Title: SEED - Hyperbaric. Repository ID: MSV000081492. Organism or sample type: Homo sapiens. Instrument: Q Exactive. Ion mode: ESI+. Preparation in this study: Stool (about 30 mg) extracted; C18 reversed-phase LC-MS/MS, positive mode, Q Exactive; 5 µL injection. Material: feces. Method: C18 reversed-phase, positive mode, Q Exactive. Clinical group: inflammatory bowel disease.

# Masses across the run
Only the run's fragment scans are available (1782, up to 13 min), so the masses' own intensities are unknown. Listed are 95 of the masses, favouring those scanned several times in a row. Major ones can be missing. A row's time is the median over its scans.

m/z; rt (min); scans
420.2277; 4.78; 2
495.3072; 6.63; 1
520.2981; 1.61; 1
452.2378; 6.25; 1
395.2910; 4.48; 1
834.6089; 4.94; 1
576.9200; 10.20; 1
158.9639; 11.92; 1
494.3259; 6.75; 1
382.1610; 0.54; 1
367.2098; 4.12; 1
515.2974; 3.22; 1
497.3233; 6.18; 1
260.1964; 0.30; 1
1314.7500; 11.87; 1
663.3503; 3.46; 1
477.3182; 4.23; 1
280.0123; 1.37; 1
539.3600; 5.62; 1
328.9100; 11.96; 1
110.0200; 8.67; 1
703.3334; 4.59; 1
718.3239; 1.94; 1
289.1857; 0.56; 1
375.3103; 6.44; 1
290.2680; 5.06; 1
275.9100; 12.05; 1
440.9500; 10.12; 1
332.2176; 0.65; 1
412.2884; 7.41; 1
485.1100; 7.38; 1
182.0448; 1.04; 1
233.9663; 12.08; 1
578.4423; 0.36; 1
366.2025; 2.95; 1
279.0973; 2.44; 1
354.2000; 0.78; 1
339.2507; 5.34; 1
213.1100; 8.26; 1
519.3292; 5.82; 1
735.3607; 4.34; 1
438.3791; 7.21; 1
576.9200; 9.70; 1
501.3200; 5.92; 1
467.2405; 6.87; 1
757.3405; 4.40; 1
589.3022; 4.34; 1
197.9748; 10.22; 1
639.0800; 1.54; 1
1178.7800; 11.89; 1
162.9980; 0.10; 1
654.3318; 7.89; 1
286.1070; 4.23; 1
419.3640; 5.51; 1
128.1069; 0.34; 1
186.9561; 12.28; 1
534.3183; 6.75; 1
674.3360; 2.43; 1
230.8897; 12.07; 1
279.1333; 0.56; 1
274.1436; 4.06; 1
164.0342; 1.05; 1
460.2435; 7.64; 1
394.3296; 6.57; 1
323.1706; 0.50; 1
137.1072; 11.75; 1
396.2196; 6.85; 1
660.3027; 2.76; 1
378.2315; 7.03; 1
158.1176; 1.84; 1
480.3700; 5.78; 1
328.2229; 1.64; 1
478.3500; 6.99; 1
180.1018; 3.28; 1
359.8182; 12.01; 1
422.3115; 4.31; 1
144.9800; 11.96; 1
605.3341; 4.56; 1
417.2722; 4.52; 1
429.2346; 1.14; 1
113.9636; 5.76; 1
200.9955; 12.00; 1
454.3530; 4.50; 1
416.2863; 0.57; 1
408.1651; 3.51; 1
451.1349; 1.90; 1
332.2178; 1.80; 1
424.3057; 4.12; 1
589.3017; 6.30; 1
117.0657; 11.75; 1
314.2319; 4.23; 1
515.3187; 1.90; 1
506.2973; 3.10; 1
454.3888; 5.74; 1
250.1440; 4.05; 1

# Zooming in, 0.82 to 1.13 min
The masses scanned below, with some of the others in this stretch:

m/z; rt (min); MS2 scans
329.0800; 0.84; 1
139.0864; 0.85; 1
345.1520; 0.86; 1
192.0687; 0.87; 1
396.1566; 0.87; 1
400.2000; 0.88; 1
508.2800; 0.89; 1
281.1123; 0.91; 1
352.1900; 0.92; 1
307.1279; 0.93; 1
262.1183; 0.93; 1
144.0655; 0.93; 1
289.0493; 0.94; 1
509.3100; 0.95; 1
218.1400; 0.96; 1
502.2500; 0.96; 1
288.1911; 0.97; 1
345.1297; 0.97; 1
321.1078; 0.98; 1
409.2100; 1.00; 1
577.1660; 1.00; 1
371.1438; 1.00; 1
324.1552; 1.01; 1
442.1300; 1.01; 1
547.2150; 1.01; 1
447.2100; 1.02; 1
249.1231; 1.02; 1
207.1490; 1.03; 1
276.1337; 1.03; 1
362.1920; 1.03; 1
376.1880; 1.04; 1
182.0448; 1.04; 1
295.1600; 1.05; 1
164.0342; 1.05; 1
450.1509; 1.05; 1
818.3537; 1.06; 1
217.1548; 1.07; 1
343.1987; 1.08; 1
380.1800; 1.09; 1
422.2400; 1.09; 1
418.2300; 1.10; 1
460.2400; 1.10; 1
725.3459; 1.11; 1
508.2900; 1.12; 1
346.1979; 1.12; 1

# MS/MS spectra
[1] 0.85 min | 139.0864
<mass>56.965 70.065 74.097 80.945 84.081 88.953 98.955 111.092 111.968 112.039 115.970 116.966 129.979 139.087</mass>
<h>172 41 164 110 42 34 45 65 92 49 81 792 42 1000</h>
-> C7H11N2O+; most likely C7H10N2O as [M+H]+. No structure assigned. Much of the strong signal is not assigned to this ion.

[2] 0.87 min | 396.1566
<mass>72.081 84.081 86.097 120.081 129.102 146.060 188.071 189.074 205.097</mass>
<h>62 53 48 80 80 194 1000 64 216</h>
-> By mass alone: 120.081 C8H10N+, 84.081 C5H10N+, 72.081 C4H10N+. Formula: undetermined. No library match.

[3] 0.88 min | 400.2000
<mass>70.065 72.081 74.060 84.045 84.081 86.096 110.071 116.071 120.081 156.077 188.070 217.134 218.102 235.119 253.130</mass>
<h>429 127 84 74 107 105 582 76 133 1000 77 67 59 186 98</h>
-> Tentatively NC(Cc1ccccc1)C(=O)N1CCCC1C(=O)NC(Cc1cnc[nH]1)C(=O)O or a related isomer (C20H25N5O4, [M+H]+). Confidence 0.60.
Assigned peaks: m/z 70.065 C4H8N+ | m/z 72.081 C4H10N+ | m/z 74.060 C3H8NO+ | m/z 84.045 C4H6NO+ | m/z 84.081 C5H10N+ | m/z 86.096 C5H12N+ | m/z 110.071 C5H8N3+ | m/z 116.071 C5H10NO2+ | m/z 120.081 C8H10N+ | m/z 156.077 C6H10N3O2+ | m/z 188.070 C11H10NO2+ | m/z 217.134 C13H17N2O+ | m/z 235.119 C11H15N4O2+ | m/z 253.130 C11H17N4O3+

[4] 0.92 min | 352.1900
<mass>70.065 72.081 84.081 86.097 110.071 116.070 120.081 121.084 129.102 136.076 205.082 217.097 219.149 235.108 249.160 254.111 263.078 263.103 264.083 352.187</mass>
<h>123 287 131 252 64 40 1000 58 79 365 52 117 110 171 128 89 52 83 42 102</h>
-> By mass alone: 136.076 C8H10NO+, 129.102 C6H13N2O+, 120.081 C8H10N+, 110.071 C5H8N3+, 86.097 C5H12N+, 84.081 C5H10N+, 72.081 C4H10N+, 70.065 C4H8N+. Often a marker: 136.076 (tyrosine immonium), 120.081 (phenylalanine immonium), 86.097 (leucine or isoleucine immonium); isomers are possible. Tentative formulas, best first: C14H30N3O5S+, score 0.18. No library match.

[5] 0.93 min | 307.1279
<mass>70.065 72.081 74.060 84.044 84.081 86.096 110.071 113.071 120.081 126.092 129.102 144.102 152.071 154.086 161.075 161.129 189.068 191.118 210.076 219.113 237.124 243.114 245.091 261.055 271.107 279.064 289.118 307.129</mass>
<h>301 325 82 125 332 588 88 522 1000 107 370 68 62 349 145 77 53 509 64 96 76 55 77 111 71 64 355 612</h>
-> Tentative composition C15H19N2O5+. This ion alone may not settle the call. Confidence 0.64.
Assigned peaks: m/z 70.065 C4H8N+ | m/z 72.081 C4H10N+ | m/z 74.060 C3H8NO+ | m/z 84.044 C4H6NO+ | m/z 84.081 C5H10N+ | m/z 86.096 C5H12N+ | m/z 113.071 C5H9N2O+ | m/z 120.081 C8H10N+ | m/z 126.092 C7H12NO+ | m/z 129.102 C6H13N2O+ | m/z 144.102 C7H14NO2+ | m/z 152.071 C8H10NO2+ | m/z 154.086 C8H12NO2+ | m/z 191.118 C11H15N2O+ | m/z 210.076 C10H12NO4+ (C5H7NO lost) | m/z 219.113 C12H15N2O2+ (C3H4O3 lost) | m/z 237.124 C12H17N2O3+ (C3H2O2 lost) | m/z 243.114 C14H15N2O2+ (CH2O2 + H2O lost) | m/z 245.091 C13H13N2O3+ (C2H6O2 lost) | m/z 271.107 C15H15N2O3+ (2 H2O lost) | m/z 289.118 C15H17N2O4+ (H2O lost) | m/z 307.129 C15H19N2O5+ precursor

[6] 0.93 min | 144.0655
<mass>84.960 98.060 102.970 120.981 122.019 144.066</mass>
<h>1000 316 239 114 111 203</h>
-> Tentative composition C6H10NO3+. This ion alone may not settle the call. Much of the strong signal is not assigned to this ion.

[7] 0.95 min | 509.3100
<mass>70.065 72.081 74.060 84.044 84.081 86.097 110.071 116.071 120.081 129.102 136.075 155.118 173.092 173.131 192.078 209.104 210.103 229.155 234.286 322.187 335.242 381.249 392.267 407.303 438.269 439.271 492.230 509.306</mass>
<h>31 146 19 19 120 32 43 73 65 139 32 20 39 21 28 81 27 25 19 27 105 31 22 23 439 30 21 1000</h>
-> By mass alone: 173.092 C7H13N2O3+, 129.102 C6H13N2O+, 120.081 C8H10N+, 116.071 C5H10NO2+, 110.071 C5H8N3+, 86.097 C5H12N+, 84.081 C5H10N+, 72.081 C4H10N+, 70.065 C4H8N+. Often a marker: 84.081 (lysine or pipecolate immonium); isomers are possible. Formula: undetermined. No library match.

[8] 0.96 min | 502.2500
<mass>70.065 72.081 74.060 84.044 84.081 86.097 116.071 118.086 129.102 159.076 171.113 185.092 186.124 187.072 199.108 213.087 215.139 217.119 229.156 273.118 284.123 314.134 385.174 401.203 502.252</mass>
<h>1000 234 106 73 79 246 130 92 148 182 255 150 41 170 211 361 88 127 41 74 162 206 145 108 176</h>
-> By mass alone: 171.113 C8H15N2O2+, 159.076 C6H11N2O3+, 129.102 C6H13N2O+, 118.086 C5H12NO2+, 116.071 C5H10NO2+, 86.097 C5H12N+, 84.081 C5H10N+, 84.044 C4H6NO+, 74.060 C3H8NO+, 72.081 C4H10N+, 70.065 C4H8N+. Often a marker: 86.097 (leucine or isoleucine immonium), 70.065 (proline immonium); isomers are possible. Tentative formulas, best first: C21H36N5O9+, score 0.10. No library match.

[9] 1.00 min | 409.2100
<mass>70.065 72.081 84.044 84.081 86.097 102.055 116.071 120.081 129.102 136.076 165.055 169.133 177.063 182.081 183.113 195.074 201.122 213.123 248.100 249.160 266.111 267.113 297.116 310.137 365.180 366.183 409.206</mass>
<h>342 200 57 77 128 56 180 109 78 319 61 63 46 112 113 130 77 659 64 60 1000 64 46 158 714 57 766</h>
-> By mass alone: 136.076 C8H10NO+, 120.081 C8H10N+, 116.071 C5H10NO2+, 102.055 C4H8NO2+, 86.097 C5H12N+, 84.081 C5H10N+, 84.044 C4H6NO+, 72.081 C4H10N+, 70.065 C4H8N+. Often a marker: 136.076 (tyrosine immonium), 70.065 (proline immonium); isomers are possible. Formula: undetermined. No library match.

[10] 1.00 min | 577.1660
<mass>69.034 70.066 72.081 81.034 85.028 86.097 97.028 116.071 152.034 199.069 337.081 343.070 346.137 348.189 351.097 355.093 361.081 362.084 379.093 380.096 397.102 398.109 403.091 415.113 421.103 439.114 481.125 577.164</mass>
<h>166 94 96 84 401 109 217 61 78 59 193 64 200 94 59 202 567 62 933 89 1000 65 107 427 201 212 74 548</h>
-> Neutral losses: C6H10O5 to 415.113, C6H12O6 to 397.102. By mass alone: 116.071 C5H10NO2+, 86.097 C5H12N+, 85.028 C4H5O2+, 81.034 C5H5O+, 72.081 C4H10N+, 70.066 C4H8N+, 69.034 C4H5O+. Tentative formulas, best first: C18H35N4O13P2+, score 0.27. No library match.

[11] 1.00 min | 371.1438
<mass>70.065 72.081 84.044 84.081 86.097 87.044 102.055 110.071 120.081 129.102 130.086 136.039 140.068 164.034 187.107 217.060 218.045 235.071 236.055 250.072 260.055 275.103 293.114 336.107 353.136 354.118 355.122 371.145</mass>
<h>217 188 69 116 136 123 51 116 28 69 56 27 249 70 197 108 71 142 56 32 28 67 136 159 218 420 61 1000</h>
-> Neutral losses: NH3 to 354.118, H2O + NH3 to 336.107. By mass alone: 130.086 C6H12NO2+, 129.102 C6H13N2O+, 120.081 C8H10N+, 110.071 C5H8N3+, 102.055 C4H8NO2+, 87.044 C4H7O2+, 86.097 C5H12N+, 84.081 C5H10N+, 84.044 C4H6NO+, 72.081 C4H10N+, 70.065 C4H8N+. Often a marker: 110.071 (histidine immonium), 86.097 (leucine or isoleucine immonium), 84.081 (lysine or pipecolate immonium); isomers are possible. Formula: undetermined. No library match.

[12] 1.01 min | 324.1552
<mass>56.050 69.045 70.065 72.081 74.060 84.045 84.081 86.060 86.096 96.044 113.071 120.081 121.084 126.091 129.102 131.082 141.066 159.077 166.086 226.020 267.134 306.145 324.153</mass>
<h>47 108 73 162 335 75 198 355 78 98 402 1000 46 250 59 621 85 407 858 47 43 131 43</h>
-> Tentatively Gly-Thr-Phe, CC(O)C(NC(=O)CN)C(=O)NC(Cc1ccccc1)C(=O)O or a related isomer (C15H21N3O5, [M+H]+). Confidence 0.62.
Assigned peaks: m/z 56.050 C3H6N+ | m/z 69.045 C3H5N2+ | m/z 70.065 C4H8N+ | m/z 72.081 C4H10N+ | m/z 74.060 C3H8NO+ | m/z 84.045 C4H6NO+ | m/z 84.081 C5H10N+ | m/z 86.060 C4H8NO+ | m/z 86.096 C5H12N+ | m/z 96.044 C5H6NO+ | m/z 113.071 C5H9N2O+ | m/z 120.081 C8H10N+ | m/z 126.091 C7H12NO+ | m/z 129.102 C6H13N2O+ | m/z 131.082 C5H11N2O2+ | m/z 141.066 C6H9N2O2+ | m/z 159.077 C6H11N2O3+ | m/z 166.086 C9H12NO2+ | m/z 267.134 C13H19N2O4+ (C2H3NO lost) | m/z 306.145 C15H20N3O4+ (H2O lost) | m/z 324.153 C15H22N3O5+ precursor

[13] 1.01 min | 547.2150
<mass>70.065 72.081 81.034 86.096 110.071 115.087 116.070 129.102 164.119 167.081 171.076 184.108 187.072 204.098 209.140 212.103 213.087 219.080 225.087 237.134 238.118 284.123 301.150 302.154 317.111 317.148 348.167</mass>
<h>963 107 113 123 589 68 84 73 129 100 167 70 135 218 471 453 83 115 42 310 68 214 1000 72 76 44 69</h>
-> C21H35N6O9S+; most likely C21H34N6O9S as [M+H]+. No structure assigned. Confidence 0.87.
Chance of each structure for C21H34N6O9S [M+H]+: CSCCC(NC(=O)C(N)CC(=O)O)C(=O)N1CCCC1C(=O)NC(CC(N)=O)C(=O)NC(C)C(=O)O (in silico) (14%) | CSCCC(N)C(=O)NC(CC(=O)O)C(=O)N1CCCC1C(=O)NC(CC(N)=O)C(=O)NC(C)C(=O)O (in silico) (3%) | something else (83%)
Assigned peaks: m/z 70.065 C4H8N+ | m/z 72.081 C4H10N+ | m/z 81.034 C5H5O+ | m/z 86.096 C5H12N+ | m/z 110.071 C5H8N3+ | m/z 115.087 C5H11N2O+ | m/z 116.070 C5H10NO2+ | m/z 129.102 C6H13N2O+ | m/z 164.119 C9H14N3+ | m/z 167.081 C8H11N2O2+ | m/z 171.076 C7H11N2O3+ | m/z 184.108 C8H14N3O2+ | m/z 204.098 C7H14N3O4+ | m/z 209.140 C10H17N4O+ | m/z 212.103 C9H14N3O3+ | m/z 213.087 C9H13N2O4+ | m/z 238.118 C11H16N3O3+ | m/z 284.123 C12H18N3O5+ | m/z 317.148 C9H25N4O6S+

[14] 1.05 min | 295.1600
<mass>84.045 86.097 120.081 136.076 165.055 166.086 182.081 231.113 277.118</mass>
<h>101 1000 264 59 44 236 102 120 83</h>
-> By mass alone: 136.076 C8H10NO+, 120.081 C8H10N+, 86.097 C5H12N+, 84.045 C4H6NO+. Often a marker: 120.081 (phenylalanine immonium), 86.097 (leucine or isoleucine immonium); isomers are possible. Formula: undetermined. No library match.

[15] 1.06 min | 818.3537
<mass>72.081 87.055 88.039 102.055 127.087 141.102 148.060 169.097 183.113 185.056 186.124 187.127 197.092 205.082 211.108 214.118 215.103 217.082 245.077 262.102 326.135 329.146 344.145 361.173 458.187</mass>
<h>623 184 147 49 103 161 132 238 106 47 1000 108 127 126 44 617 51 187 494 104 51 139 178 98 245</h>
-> By mass alone: 169.097 C8H13N2O2+, 141.102 C7H13N2O+, 127.087 C6H11N2O+, 88.039 C3H6NO2+, 87.055 C3H7N2O+, 72.081 C4H10N+. Formula: undetermined. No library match.

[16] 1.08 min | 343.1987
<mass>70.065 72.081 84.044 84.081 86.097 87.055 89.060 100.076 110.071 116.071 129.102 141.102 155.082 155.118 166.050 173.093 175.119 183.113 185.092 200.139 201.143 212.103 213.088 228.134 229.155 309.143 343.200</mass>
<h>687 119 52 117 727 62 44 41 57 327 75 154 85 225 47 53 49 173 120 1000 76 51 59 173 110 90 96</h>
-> C15H27N4O5+; most likely C15H26N4O5 as [M+H]+. No structure assigned. Confidence 0.98. Likely class: Carboxylic acids and derivatives.
Chance of each structure for C15H26N4O5 [M+H]+: Asn-Ile-Pro, CCC(C)C(NC(=O)C(N)CC(N)=O)C(=O)N1CCCC1C(=O)O (12%) | Asn-Leu-Pro, CC(C)CC(NC(=O)C(N)CC(N)=O)C(=O)N1CCCC1C(=O)O (6%) | something else (82%)
Assigned peaks: m/z 70.065 C4H8N+ | m/z 72.081 C4H10N+ | m/z 84.044 C4H6NO+ | m/z 84.081 C5H10N+ | m/z 86.097 C5H12N+ | m/z 87.055 C3H7N2O+ | m/z 89.060 C4H9O2+ | m/z 100.076 C5H10NO+ | m/z 110.071 C5H8N3+ | m/z 116.071 C5H10NO2+ | m/z 129.102 C6H13N2O+ | m/z 141.102 C7H13N2O+ | m/z 155.082 C7H11N2O2+ | m/z 155.118 C8H15N2O+ | m/z 166.050 C8H8NO3+ | m/z 173.093 C7H13N2O3+ | m/z 175.119 C6H15N4O2+ | m/z 183.113 C9H15N2O2+ | m/z 185.092 C8H13N2O3+ | m/z 200.139 C9H18N3O2+ | m/z 212.103 C9H14N3O3+ | m/z 213.088 C9H13N2O4+ | m/z 228.134 C10H18N3O3+ | m/z 229.155 C11H21N2O3+ | m/z 343.200 C15H27N4O5+ precursor

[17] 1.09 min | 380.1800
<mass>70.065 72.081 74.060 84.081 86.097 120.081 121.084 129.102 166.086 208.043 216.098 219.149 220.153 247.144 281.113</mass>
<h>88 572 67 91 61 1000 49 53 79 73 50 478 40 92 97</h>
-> Tentatively Val-Phe-Asp, CC(C)C(N)C(=O)NC(Cc1ccccc1)C(=O)NC(CC(=O)O)C(=O)O or a related isomer (C18H25N3O6, [M+H]+). Confidence 0.62.
Assigned peaks: m/z 70.065 C4H8N+ | m/z 72.081 C4H10N+ | m/z 74.060 C3H8NO+ | m/z 84.081 C5H10N+ | m/z 86.097 C5H12N+ | m/z 120.081 C8H10N+ | m/z 129.102 C6H13N2O+ | m/z 166.086 C9H12NO2+ | m/z 216.098 C8H14N3O4+ | m/z 219.149 C13H19N2O+ | m/z 247.144 C14H19N2O2+ | m/z 281.113 C13H17N2O5+ (C5H9NO lost)

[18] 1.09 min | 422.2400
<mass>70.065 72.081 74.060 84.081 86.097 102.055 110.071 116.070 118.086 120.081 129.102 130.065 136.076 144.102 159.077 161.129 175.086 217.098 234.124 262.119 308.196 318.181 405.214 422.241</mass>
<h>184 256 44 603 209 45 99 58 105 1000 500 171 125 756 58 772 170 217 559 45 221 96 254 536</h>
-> C20H32N5O5+; most likely C20H31N5O5 as [M+H]+. No structure assigned. Confidence 0.99.
Chance of each structure for C20H31N5O5 [M+H]+: COC(=O)C(CCCCN)NC(=O)C(Cc1ccccc1)NC(=O)C(N)CC(N)=O (in silico) (22%) | something else (78%)
Assigned peaks: m/z 70.065 C4H8N+ | m/z 72.081 C4H10N+ | m/z 74.060 C3H8NO+ | m/z 84.081 C5H10N+ | m/z 86.097 C5H12N+ | m/z 102.055 C4H8NO2+ | m/z 110.071 C5H8N3+ | m/z 116.070 C5H10NO2+ | m/z 118.086 C5H12NO2+ | m/z 120.081 C8H10N+ | m/z 129.102 C6H13N2O+ | m/z 130.065 C9H8N+ | m/z 136.076 C8H10NO+ | m/z 144.102 C7H14NO2+ | m/z 159.077 C6H11N2O3+ | m/z 161.129 C7H17N2O2+ | m/z 175.086 C10H11N2O+ | m/z 217.098 C12H13N2O2+ | m/z 234.124 C12H16N3O2+ | m/z 262.119 C13H16N3O3+ | m/z 308.196 C16H26N3O3+ | m/z 318.181 C17H24N3O3+ | m/z 405.214 C20H29N4O5+ (NH3 lost) | m/z 422.241 C20H32N5O5+ precursor

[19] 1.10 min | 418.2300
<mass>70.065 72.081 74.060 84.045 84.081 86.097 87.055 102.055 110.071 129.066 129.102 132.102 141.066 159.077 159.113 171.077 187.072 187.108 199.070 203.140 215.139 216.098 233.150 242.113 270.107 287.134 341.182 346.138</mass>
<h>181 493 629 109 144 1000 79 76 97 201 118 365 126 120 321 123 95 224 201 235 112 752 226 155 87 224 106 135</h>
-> C17H32N5O7+; most likely C17H31N5O7 as [M+H]+. No structure assigned. Confidence 0.95.
Chance of each structure for C17H31N5O7 [M+H]+: CCC(C)C(NC(=O)C(C)NC(=O)C(CC(N)=O)NC(=O)C(N)C(C)O)C(=O)O (in silico) (5%) | CC(C)CC(NC(=O)C(C)NC(=O)C(CC(N)=O)NC(=O)C(N)C(C)O)C(=O)O (in silico) (5%) | something else (90%)
Assigned peaks: m/z 70.065 C4H8N+ | m/z 72.081 C4H10N+ | m/z 74.060 C3H8NO+ | m/z 84.045 C4H6NO+ | m/z 84.081 C5H10N+ | m/z 86.097 C5H12N+ | m/z 87.055 C3H7N2O+ | m/z 102.055 C4H8NO2+ | m/z 110.071 C5H8N3+ | m/z 129.066 C5H9N2O2+ | m/z 129.102 C6H13N2O+ | m/z 132.102 C6H14NO2+ | m/z 141.066 C6H9N2O2+ | m/z 159.077 C6H11N2O3+ | m/z 159.113 C7H15N2O2+ | m/z 171.077 C7H11N2O3+ | m/z 187.072 C7H11N2O4+ | m/z 187.108 C8H15N2O3+ | m/z 199.070 C6H9N5O3+• | m/z 203.140 C9H19N2O3+ | m/z 215.139 C10H19N2O3+ | m/z 216.098 C8H14N3O4+ | m/z 233.150 C10H21N2O4+ | m/z 242.113 C10H16N3O4+ | m/z 270.107 C11H16N3O5+ | m/z 287.134 C11H19N4O5+ | m/z 341.182 C15H25N4O5+ (C2H7NO2 lost)

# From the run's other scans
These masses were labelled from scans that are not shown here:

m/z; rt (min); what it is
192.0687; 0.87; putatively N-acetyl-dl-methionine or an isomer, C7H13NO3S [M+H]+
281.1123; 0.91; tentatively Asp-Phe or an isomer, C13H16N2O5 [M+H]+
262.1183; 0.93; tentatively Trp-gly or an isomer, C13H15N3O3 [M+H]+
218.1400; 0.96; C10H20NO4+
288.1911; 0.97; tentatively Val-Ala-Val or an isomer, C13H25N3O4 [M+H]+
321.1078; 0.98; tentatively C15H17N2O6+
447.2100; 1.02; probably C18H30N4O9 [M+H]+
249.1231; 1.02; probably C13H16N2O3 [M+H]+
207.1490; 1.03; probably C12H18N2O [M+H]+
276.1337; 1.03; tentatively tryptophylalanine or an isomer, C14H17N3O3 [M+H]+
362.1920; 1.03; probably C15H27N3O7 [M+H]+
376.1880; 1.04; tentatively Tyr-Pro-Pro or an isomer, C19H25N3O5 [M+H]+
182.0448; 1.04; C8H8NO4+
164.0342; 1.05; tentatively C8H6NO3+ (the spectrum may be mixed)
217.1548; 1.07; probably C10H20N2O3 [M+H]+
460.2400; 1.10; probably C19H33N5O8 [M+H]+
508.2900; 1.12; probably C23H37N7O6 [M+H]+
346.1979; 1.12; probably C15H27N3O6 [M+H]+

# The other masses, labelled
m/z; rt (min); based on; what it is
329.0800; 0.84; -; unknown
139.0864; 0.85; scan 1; probably C7H10N2O [M+H]+ (the spectrum may be mixed)
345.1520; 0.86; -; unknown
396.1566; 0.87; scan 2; unknown
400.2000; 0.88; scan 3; tentatively NC(Cc1ccccc1)C(=O)N1CCCC1C(=O)NC(Cc1cnc[nH]1)C(=O)O or an isomer, C20H25N5O4 [M+H]+
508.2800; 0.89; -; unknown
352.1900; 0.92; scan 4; unknown
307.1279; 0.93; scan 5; tentatively C15H19N2O5+
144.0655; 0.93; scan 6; tentatively C6H10NO3+ (the spectrum may be mixed)
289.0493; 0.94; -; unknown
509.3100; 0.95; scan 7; unknown
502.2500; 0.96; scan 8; unknown
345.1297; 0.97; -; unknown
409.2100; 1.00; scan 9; unknown
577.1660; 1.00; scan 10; unknown
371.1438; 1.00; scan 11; unknown
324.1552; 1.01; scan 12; tentatively Gly-Thr-Phe or an isomer, C15H21N3O5 [M+H]+
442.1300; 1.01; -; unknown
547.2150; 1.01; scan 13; probably C21H34N6O9S [M+H]+
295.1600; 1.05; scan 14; unknown
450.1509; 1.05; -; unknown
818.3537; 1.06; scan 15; unknown
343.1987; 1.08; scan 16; probably C15H26N4O5 [M+H]+
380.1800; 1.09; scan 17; tentatively Val-Phe-Asp or an isomer, C18H25N3O6 [M+H]+
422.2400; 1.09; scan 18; probably C20H31N5O5 [M+H]+
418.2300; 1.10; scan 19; probably C17H31N5O7 [M+H]+
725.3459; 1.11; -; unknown